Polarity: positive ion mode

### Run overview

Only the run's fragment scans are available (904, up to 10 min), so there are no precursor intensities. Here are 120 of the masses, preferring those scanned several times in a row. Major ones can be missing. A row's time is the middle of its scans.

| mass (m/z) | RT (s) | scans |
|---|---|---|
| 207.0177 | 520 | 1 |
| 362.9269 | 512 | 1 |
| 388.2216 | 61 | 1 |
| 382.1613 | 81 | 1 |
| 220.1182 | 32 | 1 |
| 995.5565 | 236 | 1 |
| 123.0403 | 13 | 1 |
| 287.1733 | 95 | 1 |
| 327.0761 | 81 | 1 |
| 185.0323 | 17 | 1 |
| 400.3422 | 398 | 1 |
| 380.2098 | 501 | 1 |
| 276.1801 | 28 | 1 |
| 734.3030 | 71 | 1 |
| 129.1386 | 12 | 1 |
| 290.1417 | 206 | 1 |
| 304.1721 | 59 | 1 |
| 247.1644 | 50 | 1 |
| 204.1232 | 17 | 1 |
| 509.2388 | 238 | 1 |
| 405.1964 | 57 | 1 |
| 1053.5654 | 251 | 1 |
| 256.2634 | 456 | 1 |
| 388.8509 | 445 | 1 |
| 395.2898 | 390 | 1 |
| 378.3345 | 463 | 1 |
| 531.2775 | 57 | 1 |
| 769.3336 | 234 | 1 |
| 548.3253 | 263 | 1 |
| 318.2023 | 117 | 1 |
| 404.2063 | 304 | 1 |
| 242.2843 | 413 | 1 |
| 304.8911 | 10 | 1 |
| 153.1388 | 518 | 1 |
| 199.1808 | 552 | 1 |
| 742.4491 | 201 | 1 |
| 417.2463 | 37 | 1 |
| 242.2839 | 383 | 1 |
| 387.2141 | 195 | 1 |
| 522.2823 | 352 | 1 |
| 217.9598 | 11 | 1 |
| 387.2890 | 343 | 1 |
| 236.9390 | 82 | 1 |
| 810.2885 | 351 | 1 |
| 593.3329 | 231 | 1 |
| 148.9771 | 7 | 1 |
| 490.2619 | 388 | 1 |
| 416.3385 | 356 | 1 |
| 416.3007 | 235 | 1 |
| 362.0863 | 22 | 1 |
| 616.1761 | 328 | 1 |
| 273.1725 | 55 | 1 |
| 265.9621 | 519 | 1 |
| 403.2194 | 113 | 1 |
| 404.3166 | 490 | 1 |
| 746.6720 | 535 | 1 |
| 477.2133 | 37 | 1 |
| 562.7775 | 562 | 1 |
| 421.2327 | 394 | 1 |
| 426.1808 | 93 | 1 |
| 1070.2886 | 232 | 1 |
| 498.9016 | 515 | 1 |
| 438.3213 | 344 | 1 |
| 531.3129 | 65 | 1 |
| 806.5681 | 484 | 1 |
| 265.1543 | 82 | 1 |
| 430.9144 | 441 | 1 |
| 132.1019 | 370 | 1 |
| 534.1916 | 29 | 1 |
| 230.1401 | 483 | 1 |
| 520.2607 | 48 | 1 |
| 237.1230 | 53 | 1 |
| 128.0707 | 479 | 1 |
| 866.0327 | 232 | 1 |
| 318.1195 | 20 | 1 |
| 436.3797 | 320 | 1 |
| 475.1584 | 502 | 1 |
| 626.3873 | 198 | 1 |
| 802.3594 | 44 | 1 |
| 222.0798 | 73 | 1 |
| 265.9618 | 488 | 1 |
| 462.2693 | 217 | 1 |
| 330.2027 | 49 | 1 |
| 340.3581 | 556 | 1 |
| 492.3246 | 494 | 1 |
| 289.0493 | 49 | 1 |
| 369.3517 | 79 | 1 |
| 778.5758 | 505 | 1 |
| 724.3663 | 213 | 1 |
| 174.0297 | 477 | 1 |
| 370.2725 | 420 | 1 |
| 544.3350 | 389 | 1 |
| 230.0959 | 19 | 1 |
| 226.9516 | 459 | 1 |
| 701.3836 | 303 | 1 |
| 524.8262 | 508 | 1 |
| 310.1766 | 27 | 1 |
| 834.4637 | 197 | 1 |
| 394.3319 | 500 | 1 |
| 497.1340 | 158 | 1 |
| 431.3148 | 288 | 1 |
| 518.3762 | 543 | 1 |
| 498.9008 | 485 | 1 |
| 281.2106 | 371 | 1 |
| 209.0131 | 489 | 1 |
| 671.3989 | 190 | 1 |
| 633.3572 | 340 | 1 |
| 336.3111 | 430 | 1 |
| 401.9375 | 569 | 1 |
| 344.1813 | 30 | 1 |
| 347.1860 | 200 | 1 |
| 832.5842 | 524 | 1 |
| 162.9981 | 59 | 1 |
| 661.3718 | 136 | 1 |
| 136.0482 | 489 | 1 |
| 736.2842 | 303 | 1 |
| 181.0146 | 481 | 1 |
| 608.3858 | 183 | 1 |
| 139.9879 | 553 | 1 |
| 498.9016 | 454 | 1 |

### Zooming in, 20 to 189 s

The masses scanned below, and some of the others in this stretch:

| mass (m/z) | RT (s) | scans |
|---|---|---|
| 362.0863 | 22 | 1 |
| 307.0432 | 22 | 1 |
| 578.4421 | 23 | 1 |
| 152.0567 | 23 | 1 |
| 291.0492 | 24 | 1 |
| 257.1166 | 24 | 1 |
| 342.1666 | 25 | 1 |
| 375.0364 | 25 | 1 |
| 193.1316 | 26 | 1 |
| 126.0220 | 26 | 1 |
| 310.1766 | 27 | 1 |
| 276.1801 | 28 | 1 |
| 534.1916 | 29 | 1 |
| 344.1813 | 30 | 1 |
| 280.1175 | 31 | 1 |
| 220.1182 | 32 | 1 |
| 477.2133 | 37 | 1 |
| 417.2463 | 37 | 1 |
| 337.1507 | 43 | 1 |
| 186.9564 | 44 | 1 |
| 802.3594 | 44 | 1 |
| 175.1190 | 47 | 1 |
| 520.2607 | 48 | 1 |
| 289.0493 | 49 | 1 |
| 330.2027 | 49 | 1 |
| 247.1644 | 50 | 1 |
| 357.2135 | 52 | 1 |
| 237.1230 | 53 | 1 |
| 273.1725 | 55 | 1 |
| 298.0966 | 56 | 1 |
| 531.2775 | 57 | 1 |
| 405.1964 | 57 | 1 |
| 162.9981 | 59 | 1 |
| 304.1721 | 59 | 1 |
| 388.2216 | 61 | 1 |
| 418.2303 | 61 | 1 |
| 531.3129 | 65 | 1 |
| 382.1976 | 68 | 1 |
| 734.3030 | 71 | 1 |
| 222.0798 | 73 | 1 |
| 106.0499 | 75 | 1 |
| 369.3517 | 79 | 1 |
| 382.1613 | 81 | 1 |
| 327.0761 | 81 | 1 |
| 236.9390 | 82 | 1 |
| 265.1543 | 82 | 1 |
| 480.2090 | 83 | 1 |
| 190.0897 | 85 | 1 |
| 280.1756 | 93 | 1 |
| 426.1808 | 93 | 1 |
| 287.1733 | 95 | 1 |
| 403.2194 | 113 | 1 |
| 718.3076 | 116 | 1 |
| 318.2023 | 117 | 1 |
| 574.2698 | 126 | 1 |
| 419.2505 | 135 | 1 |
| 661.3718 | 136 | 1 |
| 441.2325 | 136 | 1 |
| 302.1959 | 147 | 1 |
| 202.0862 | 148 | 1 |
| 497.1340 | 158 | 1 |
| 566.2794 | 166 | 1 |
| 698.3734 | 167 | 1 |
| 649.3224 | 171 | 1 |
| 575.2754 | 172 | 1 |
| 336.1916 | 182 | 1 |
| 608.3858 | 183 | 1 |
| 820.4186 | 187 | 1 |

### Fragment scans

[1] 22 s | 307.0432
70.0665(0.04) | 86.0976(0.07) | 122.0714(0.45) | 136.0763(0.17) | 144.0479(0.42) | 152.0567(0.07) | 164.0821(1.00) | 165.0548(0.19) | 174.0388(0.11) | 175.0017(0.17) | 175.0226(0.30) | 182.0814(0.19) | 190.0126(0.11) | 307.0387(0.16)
Precursor loses C5H8O4 to 175.0017. Small ions: 122.0714 C6H8N3+.

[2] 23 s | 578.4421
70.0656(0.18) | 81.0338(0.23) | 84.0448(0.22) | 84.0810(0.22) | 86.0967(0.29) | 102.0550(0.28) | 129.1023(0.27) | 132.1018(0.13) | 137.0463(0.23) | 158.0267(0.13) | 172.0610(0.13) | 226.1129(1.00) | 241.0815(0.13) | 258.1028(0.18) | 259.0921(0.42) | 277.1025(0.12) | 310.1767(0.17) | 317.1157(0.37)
Small ions: 132.1018 C6H14NO2+, 129.1023 C6H13N2O+, 102.0550 C4H8NO2+, 86.0967 C5H12N+, 84.0810 C5H10N+, 84.0448 C4H6NO+, 81.0338 C5H5O+, 70.0656 C4H8N+.

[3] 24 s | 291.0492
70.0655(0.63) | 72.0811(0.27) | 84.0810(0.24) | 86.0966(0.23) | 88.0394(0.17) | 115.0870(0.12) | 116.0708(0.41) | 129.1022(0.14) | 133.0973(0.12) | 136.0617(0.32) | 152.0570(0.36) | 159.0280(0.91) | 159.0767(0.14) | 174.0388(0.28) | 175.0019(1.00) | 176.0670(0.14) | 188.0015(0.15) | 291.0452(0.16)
Small ions: 159.0767 C6H11N2O3+, 136.0617 C5H6N5+, 133.0973 C5H13N2O2+, 116.0708 C5H10NO2+, 115.0870 C5H11N2O+, 88.0394 C3H6NO2+, 86.0966 C5H12N+, 84.0810 C5H10N+, 72.0811 C4H10N+, 70.0655 C4H8N+. Tentative formulas, best first: C8H12N4O6P+ 0.13.

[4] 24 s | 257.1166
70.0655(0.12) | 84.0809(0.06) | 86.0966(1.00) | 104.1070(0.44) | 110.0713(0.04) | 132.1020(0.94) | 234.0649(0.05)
Small ions: 132.1020 C6H14NO2+, 104.1070 C5H14NO+, 86.0966 C5H12N+, 84.0809 C5H10N+, 70.0655 C4H8N+. Tentative formulas, best first: C8H21N2O5S+ 0.12; C10H18N4O2P+ 0.10.

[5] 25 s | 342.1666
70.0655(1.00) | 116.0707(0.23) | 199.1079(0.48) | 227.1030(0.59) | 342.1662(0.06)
Likely Pro-Glu-Pro, O=C(O)CCC(NC(=O)C1CCCN1)C(=O)N1CCCC1C(=O)O or a close isomer (C15H23N3O6, [M+H]+). Class: Polypeptides.
Peaks: 342.1662: C15H24N3O6+ (precursor); 227.1030: C10H15N2O4+; 199.1079: C9H15N2O3+; 116.0707: C5H10NO2+; 70.0655: C4H8N+

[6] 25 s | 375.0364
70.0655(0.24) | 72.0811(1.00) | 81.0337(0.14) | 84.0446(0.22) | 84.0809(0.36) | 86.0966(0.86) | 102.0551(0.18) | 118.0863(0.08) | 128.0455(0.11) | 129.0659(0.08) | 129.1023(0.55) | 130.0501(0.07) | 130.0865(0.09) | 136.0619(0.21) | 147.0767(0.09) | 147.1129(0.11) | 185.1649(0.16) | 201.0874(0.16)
Small ions: 147.1129 C6H15N2O2+, 147.0767 C5H11N2O3+, 136.0619 C5H6N5+, 130.0865 C6H12NO2+, 130.0501 C5H8NO3+, 129.1023 C6H13N2O+, 129.0659 C5H9N2O2+, 118.0863 C5H12NO2+, 102.0551 C4H8NO2+, 86.0966 C5H12N+, 84.0809 C5H10N+, 84.0446 C4H6NO+, 81.0337 C5H5O+, 72.0811 C4H10N+, 70.0655 C4H8N+. Tentative formulas, best first: C10H13N6O6P2+ 0.28.

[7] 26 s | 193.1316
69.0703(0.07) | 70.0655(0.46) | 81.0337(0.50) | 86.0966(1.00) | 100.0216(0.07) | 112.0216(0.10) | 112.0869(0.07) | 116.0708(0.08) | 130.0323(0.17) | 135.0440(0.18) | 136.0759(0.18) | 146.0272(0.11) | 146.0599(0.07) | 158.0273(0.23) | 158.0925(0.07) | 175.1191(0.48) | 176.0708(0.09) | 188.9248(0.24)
Small ions: 116.0708 C5H10NO2+, 86.0966 C5H12N+, 70.0655 C4H8N+, 69.0703 C5H9+.

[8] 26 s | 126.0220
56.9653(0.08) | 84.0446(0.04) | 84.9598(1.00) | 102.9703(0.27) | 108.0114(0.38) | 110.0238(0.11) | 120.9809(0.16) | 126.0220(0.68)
Best structure, with high confidence: Taurine, NCCS(=O)(=O)O (C2H7NO3S, [M+H]+). Much of the strong signal is not assigned to this ion.

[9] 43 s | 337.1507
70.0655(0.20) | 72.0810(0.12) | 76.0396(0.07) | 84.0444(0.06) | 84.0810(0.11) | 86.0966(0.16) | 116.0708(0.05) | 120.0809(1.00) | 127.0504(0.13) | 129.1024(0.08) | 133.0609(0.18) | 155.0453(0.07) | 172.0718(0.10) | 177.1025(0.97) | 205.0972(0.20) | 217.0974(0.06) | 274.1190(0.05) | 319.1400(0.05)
[M+H]+ of C15H20N4O5; a weak lead is NCC(=O)NC(Cc1ccccc1)C(=O)NCC(=O)NCC(=O)O or something close to it. Class: Polypeptides.
Peaks: 319.1400: C15H19N4O4+ loss of H2O; 274.1190: C14H16N3O3+ loss of CH5NO2; 217.0974: C12H13N2O2+; 205.0972: C11H13N2O2+; 177.1025: C10H13N2O+; 172.0718: C6H10N3O3+; 155.0453: C6H7N2O3+; 133.0609: C4H9N2O3+; 129.1024: C6H13N2O+; 127.0504: C5H7N2O2+; 120.0809: C8H10N+; 116.0708: C5H10NO2+; 86.0966: C5H12N+; 84.0810: C5H10N+; 84.0444: C4H6NO+; 76.0396: C2H6NO2+; 72.0810: C4H10N+; 70.0655: C4H8N+

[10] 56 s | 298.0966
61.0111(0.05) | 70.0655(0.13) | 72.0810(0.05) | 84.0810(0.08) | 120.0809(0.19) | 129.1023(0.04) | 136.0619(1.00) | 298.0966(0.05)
Tentative: 5'-methylthioadenosine (C11H15N5O3S, [M+H]+), C1(O)C(O)C(CSC)OC1n1cnc2c(N)ncnc21, or a close isomer. Class: Nucleosides, nucleotides, and analogues > 5-deoxyribonucleosides.
Peaks: 298.0966: C11H16N5O3S+ (precursor); 136.0619: C5H6N5+; 61.0111: C2H5S+

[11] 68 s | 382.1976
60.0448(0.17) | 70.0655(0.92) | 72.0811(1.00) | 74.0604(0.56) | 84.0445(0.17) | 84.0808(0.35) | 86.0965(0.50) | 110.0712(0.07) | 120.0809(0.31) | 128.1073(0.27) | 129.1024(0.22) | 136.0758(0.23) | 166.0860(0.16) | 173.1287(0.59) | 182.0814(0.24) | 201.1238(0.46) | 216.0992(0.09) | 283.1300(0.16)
Ion C18H28N3O6+, likely [M+H]+ of C18H27N3O6; structure open. Class: Polypeptides.
Candidates for C18H27N3O6 [M+H]+, with the chance of each: Val-Thr-Tyr, CC(C)C(N)C(=O)NC(C(=O)NC(Cc1ccc(O)cc1)C(=O)O)C(C)O, p=0.52; Thr-Val-Tyr, CC(C)C(NC(=O)C(N)C(C)O)C(=O)NC(Cc1ccc(O)cc1)C(=O)O, p=0.03; other, p=0.45
Peaks: 283.1300: C13H19N2O5+ loss of C5H9NO; 201.1238: C9H17N2O3+; 182.0814: C9H12NO3+; 173.1287: C8H17N2O2+; 166.0860: C9H12NO2+; 136.0758: C8H10NO+; 129.1024: C6H13N2O+; 128.1073: C7H14NO+; 120.0809: C8H10N+; 110.0712: C5H8N3+; 86.0965: C5H12N+; 84.0808: C5H10N+; 84.0445: C4H6NO+; 74.0604: C3H8NO+; 72.0811: C4H10N+; 70.0655: C4H8N+; 60.0448: C2H6NO+

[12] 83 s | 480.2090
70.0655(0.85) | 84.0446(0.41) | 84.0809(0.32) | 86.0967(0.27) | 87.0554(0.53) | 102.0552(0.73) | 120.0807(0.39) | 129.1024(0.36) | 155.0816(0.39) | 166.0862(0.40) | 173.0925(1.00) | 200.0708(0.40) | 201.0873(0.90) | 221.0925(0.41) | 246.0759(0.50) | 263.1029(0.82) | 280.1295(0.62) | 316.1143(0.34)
Ion C21H30N5O8+, likely [M+H]+ of C21H29N5O8; structure open. Class: Polypeptides.
Candidates for C21H29N5O8 [M+H]+, with the chance of each: CC(N)C(=O)NC(CCC(=O)O)C(=O)NC(CC(N)=O)C(=O)NC(Cc1ccccc1)C(=O)O (in silico), p=0.16; CC(NC(=O)C(N)CCC(=O)O)C(=O)NC(CC(N)=O)C(=O)NC(Cc1ccccc1)C(=O)O (in silico), p=0.05; other, p=0.79
Peaks: 316.1143: C12H18N3O7+; 280.1295: C13H18N3O4+; 263.1029: C13H15N2O4+; 246.0759: C13H12NO4+; 221.0925: C11H13N2O3+; 201.0873: C8H13N2O4+; 200.0708: C12H10NO2+; 173.0925: C7H13N2O3+; 166.0862: C9H12NO2+; 155.0816: C7H11N2O2+; 129.1024: C6H13N2O+; 120.0807: C8H10N+; 102.0552: C4H8NO2+; 87.0554: C3H7N2O+; 86.0967: C5H12N+; 84.0809: C5H10N+; 84.0446: C4H6NO+; 70.0655: C4H8N+

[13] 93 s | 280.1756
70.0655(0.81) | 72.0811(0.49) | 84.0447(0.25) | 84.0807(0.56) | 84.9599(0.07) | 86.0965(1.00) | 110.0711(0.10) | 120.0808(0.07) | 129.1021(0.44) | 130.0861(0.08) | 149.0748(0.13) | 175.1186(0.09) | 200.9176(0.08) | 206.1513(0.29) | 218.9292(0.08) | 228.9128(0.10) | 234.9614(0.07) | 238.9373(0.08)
Ion formula C12H26NO6+; adduct and structure open. Another ion of the same compound would help confirm this.
Peaks: 130.0861: C6H12NO2+; 120.0808: C8H10N+; 86.0965: C5H12N+; 84.0807: C5H10N+; 84.0447: C4H6NO+; 72.0811: C4H10N+; 70.0655: C4H8N+

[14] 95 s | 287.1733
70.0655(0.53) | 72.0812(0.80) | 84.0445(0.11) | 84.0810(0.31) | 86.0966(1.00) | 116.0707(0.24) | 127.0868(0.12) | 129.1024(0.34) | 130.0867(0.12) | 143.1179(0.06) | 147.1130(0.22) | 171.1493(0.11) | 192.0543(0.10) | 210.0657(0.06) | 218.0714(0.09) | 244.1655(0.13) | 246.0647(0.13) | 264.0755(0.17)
Small ions: 171.1493 C9H19N2O+, 147.1130 C6H15N2O2+, 143.1179 C7H15N2O+, 130.0867 C6H12NO2+, 129.1024 C6H13N2O+, 127.0868 C6H11N2O+, 116.0707 C5H10NO2+, 86.0966 C5H12N+, 84.0810 C5H10N+, 84.0445 C4H6NO+, 72.0812 C4H10N+, 70.0655 C4H8N+.

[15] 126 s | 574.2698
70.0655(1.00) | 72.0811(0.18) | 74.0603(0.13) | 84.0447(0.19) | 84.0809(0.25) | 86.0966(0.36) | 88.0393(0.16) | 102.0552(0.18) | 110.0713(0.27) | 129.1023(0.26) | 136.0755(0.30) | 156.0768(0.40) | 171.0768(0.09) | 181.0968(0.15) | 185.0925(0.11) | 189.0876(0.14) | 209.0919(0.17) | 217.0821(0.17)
Small ions: 171.0768 C7H11N2O3+, 156.0768 C6H10N3O2+, 129.1023 C6H13N2O+, 110.0713 C5H8N3+, 102.0552 C4H8NO2+, 88.0393 C3H6NO2+, 86.0966 C5H12N+, 84.0809 C5H10N+, 84.0447 C4H6NO+, 74.0603 C3H8NO+, 72.0811 C4H10N+, 70.0655 C4H8N+.

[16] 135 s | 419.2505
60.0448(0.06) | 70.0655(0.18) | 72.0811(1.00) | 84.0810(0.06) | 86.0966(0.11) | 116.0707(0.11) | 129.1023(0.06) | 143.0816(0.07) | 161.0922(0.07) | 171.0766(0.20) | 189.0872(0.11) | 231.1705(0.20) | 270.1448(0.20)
Ion C18H35N4O7+, likely [M+H]+ of C18H34N4O7; structure open. Class: Carboxylic acids and derivatives.
Candidates for C18H34N4O7 [M+H]+, with the chance of each: CC(C)CC(NC(=O)C(NC(=O)C(NC(=O)C(N)CO)C(C)O)C(C)C)C(=O)O, p=0.22; CCC(C)C(NC(=O)C(NC(=O)C(NC(=O)C(N)CO)C(C)O)C(C)C)C(=O)O (in silico), p=0.03; other, p=0.75
Peaks: 270.1448: C12H20N3O4+; 231.1705: C11H23N2O3+; 189.0872: C7H13N2O4+; 171.0766: C7H11N2O3+; 161.0922: C6H13N2O3+; 143.0816: C6H11N2O2+; 129.1023: C6H13N2O+; 116.0707: C5H10NO2+; 86.0966: C5H12N+; 84.0810: C5H10N+; 72.0811: C4H10N+; 70.0655: C4H8N+; 60.0448: C2H6NO+

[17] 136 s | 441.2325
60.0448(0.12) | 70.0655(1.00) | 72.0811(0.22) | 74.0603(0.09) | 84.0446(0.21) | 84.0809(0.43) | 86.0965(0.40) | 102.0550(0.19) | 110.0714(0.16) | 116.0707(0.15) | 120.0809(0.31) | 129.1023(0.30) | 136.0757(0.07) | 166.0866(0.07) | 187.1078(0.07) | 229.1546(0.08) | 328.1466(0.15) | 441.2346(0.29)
Appears at about the same time as scan 16, and the two masses fit one molecule, C18H34N4O7, as [M+H]+ there and [M+Na]+ here. The ion is then C18H34N4NaO7+.
Peaks: 441.2346: C18H34N4NaO7+ (precursor); 229.1546: C11H21N2O3+; 187.1078: C8H15N2O3+; 166.0866: C9H12NO2+; 136.0757: C8H10NO+; 129.1023: C6H13N2O+; 120.0809: C8H10N+; 116.0707: C5H10NO2+; 110.0714: C5H8N3+; 102.0550: C4H8NO2+; 86.0965: C5H12N+; 84.0809: C5H10N+; 84.0446: C4H6NO+; 74.0603: C3H8NO+; 72.0811: C4H10N+; 70.0655: C4H8N+; 60.0448: C2H6NO+

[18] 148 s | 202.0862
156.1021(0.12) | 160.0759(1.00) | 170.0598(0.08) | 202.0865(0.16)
Ion formula C12H12NO2+; adduct and structure open. Class: Indoles and derivatives.
Peaks: 202.0865: C12H12NO2+ (precursor); 170.0598: C11H8NO+ loss of CH4O; 160.0759: C10H10NO+ loss of C2H2O

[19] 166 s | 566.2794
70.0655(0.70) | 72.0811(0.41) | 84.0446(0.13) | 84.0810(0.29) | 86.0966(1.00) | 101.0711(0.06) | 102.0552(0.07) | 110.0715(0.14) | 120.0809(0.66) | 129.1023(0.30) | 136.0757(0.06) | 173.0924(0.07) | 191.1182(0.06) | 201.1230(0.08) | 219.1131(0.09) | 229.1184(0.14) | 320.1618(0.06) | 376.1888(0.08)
Small ions: 173.0924 C7H13N2O3+, 136.0757 C8H10NO+, 129.1023 C6H13N2O+, 120.0809 C8H10N+, 110.0715 C5H8N3+, 102.0552 C4H8NO2+, 101.0711 C4H9N2O+, 86.0966 C5H12N+, 84.0810 C5H10N+, 84.0446 C4H6NO+, 72.0811 C4H10N+, 70.0655 C4H8N+.

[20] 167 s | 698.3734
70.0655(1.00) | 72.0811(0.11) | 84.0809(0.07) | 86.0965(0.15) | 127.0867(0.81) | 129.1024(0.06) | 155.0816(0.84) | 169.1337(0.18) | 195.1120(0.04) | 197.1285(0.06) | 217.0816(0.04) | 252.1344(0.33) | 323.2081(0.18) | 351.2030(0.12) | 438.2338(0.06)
Ion C31H52N7O11+, likely [M+H]+ of C31H51N7O11; structure open. Class: Polypeptides.
Candidates for C31H51N7O11 [M+H]+, with the chance of each: CCC(C)C(NC(=O)C(CCC(=O)O)NC(=O)C(CO)NC(=O)C(NC(=O)C1CCCN1C(=O)C1CCCN1C(=O)CN)C(C)C)C(=O)O (in silico), p=0.07; CC(C)CC(NC(=O)C(CCC(=O)O)NC(=O)C(CO)NC(=O)C(NC(=O)C1CCCN1C(=O)C1CCCN1C(=O)CN)C(C)C)C(=O)O (in silico), p=0.06; other, p=0.87
Peaks: 252.1344: C12H18N3O3+; 217.0816: C8H13N2O5+; 197.1285: C10H17N2O2+; 169.1337: C9H17N2O+; 155.0816: C7H11N2O2+; 129.1024: C6H13N2O+; 127.0867: C6H11N2O+; 86.0965: C5H12N+; 84.0809: C5H10N+; 72.0811: C4H10N+; 70.0655: C4H8N+

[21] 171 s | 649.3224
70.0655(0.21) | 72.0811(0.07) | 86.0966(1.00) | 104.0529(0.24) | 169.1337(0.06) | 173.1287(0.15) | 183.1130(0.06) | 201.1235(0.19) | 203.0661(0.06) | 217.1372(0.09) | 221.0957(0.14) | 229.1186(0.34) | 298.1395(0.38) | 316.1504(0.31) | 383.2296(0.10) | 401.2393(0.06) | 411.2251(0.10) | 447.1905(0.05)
Ion C27H49N6O10S+, likely [M+H]+ of C27H48N6O10S; structure open.
Peaks: 447.1905: C18H31N4O7S+; 411.2251: C19H31N4O6+; 316.1504: C13H22N3O6+; 298.1395: C13H20N3O5+; 229.1186: C10H17N2O4+; 217.1372: C10H21N2OS+; 203.0661: C7H11N2O5+; 201.1235: C9H17N2O3+; 183.1130: C9H15N2O2+; 173.1287: C8H17N2O2+; 169.1337: C9H17N2O+; 104.0529: C4H10NS+; 86.0966: C5H12N+; 72.0811: C4H10N+; 70.0655: C4H8N+

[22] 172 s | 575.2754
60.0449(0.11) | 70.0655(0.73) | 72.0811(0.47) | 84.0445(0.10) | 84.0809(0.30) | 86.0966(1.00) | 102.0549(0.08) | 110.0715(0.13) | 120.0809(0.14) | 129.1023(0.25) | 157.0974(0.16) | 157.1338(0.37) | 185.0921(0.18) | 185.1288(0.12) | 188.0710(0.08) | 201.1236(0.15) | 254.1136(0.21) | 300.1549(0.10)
Small ions: 157.1338 C8H17N2O+, 157.0974 C7H13N2O2+, 129.1023 C6H13N2O+, 120.0809 C8H10N+, 110.0715 C5H8N3+, 102.0549 C4H8NO2+, 86.0966 C5H12N+, 84.0809 C5H10N+, 84.0445 C4H6NO+, 72.0811 C4H10N+, 70.0655 C4H8N+, 60.0449 C2H6NO+. Tentative formulas, best first: C25H43N4O9S+ 0.08.

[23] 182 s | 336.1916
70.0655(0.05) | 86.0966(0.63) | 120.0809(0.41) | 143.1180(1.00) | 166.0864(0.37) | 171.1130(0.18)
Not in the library, but it fragments like Glu-Val-Phe (CC(C)C(NC(=O)C(N)CCC(=O)O)C(=O)NC(Cc1ccccc1)C(=O)O) offset by -58.0055 = -C2H2O2. 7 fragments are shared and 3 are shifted. Formula C17H25N3O4, [M+H]+. Treat the relationship as a lead only.
Peaks: 171.1130: C8H15N2O2+; 166.0864: C9H12NO2+; 143.1180: C7H15N2O+; 120.0809: C8H10N+; 86.0966: C5H12N+; 70.0655: C4H8N+

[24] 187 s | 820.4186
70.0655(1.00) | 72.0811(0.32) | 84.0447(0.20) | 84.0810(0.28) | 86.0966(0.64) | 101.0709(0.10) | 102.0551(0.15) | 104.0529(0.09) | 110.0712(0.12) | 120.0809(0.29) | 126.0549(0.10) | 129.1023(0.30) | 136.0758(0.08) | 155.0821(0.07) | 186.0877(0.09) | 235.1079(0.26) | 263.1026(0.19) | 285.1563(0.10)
Small ions: 155.0821 C7H11N2O2+, 136.0758 C8H10NO+, 129.1023 C6H13N2O+, 126.0549 C6H8NO2+, 120.0809 C8H10N+, 110.0712 C5H8N3+, 102.0551 C4H8NO2+, 101.0709 C4H9N2O+, 86.0966 C5H12N+, 84.0810 C5H10N+, 84.0447 C4H6NO+, 72.0811 C4H10N+, 70.0655 C4H8N+.

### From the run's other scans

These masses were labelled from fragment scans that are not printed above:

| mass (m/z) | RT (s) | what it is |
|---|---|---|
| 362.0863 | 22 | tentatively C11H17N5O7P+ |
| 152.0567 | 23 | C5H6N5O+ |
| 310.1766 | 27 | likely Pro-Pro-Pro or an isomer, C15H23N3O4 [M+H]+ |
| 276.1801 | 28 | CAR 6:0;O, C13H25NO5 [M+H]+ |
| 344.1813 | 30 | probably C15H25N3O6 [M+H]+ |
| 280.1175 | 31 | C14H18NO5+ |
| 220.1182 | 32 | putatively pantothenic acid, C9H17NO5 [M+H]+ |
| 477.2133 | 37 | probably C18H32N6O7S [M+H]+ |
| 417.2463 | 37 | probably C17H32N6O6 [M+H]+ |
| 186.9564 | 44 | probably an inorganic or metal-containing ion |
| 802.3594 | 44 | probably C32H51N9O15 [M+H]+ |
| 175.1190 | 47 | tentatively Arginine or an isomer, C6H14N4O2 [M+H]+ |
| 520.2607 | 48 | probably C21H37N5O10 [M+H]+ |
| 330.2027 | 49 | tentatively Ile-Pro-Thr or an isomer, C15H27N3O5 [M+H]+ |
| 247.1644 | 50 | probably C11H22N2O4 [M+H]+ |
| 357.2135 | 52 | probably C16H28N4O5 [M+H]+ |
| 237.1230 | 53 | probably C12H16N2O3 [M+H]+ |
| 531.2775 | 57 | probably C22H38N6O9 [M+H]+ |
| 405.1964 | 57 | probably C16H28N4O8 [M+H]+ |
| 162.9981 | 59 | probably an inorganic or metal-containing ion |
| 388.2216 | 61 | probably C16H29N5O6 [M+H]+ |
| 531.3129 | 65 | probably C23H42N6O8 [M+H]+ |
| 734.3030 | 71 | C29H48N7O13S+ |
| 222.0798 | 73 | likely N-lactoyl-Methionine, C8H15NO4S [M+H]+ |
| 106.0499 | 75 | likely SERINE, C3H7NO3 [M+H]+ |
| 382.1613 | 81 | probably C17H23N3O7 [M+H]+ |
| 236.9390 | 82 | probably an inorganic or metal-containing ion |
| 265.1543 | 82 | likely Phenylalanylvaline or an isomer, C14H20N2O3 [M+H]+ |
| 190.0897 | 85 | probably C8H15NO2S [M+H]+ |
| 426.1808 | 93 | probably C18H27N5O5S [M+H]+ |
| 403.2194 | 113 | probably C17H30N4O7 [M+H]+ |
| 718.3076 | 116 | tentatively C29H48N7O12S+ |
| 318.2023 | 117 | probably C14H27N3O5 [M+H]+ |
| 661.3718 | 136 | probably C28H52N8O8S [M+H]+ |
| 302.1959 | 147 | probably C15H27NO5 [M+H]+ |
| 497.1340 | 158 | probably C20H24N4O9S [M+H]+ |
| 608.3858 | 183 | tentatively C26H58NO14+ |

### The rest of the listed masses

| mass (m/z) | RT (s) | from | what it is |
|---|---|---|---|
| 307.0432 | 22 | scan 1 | unassigned |
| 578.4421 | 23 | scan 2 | unassigned |
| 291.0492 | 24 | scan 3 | unassigned |
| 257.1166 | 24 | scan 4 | unassigned |
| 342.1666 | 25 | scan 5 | likely Pro-Glu-Pro or an isomer, C15H23N3O6 [M+H]+ |
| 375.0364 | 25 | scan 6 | unassigned |
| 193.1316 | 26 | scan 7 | unassigned |
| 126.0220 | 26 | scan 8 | likely Taurine, C2H7NO3S [M+H]+ (the spectrum may be mixed) |
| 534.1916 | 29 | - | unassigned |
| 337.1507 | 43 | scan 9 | tentatively NCC(=O)NC(Cc1ccccc1)C(=O)NCC(=O)NCC(=O)O or an isomer, C15H20N4O5 [M+H]+ |
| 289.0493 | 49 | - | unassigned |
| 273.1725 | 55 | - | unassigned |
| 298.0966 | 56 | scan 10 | tentatively 5'-methylthioadenosine or an isomer, C11H15N5O3S [M+H]+ |
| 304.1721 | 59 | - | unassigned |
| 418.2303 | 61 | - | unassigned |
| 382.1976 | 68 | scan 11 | probably C18H27N3O6 [M+H]+ |
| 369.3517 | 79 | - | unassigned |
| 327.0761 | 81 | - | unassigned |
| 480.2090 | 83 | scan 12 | probably C21H29N5O8 [M+H]+ |
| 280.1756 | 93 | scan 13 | probably C12H26NO6+ |
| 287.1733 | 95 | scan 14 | unassigned |
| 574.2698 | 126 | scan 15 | unassigned |
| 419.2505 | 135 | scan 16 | probably C18H34N4O7 [M+H]+ |
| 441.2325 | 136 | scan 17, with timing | probably [M+Na]+ of the molecule that gives 419.2505 (C18H34N4O7) |
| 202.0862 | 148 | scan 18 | C12H12NO2+ |
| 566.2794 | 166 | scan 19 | unassigned |
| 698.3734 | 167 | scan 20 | probably C31H51N7O11 [M+H]+ |
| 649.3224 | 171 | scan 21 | probably C27H48N6O10S [M+H]+ |
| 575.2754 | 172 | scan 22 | unassigned |
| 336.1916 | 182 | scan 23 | probably C17H25N3O4 [M+H]+ |
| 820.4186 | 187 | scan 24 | unassigned |

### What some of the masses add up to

- At 135 s, 2 masses probably come from one molecule, C18H34N4O7: 419.2505 [M+H]+ and 441.2325 [M+Na]+.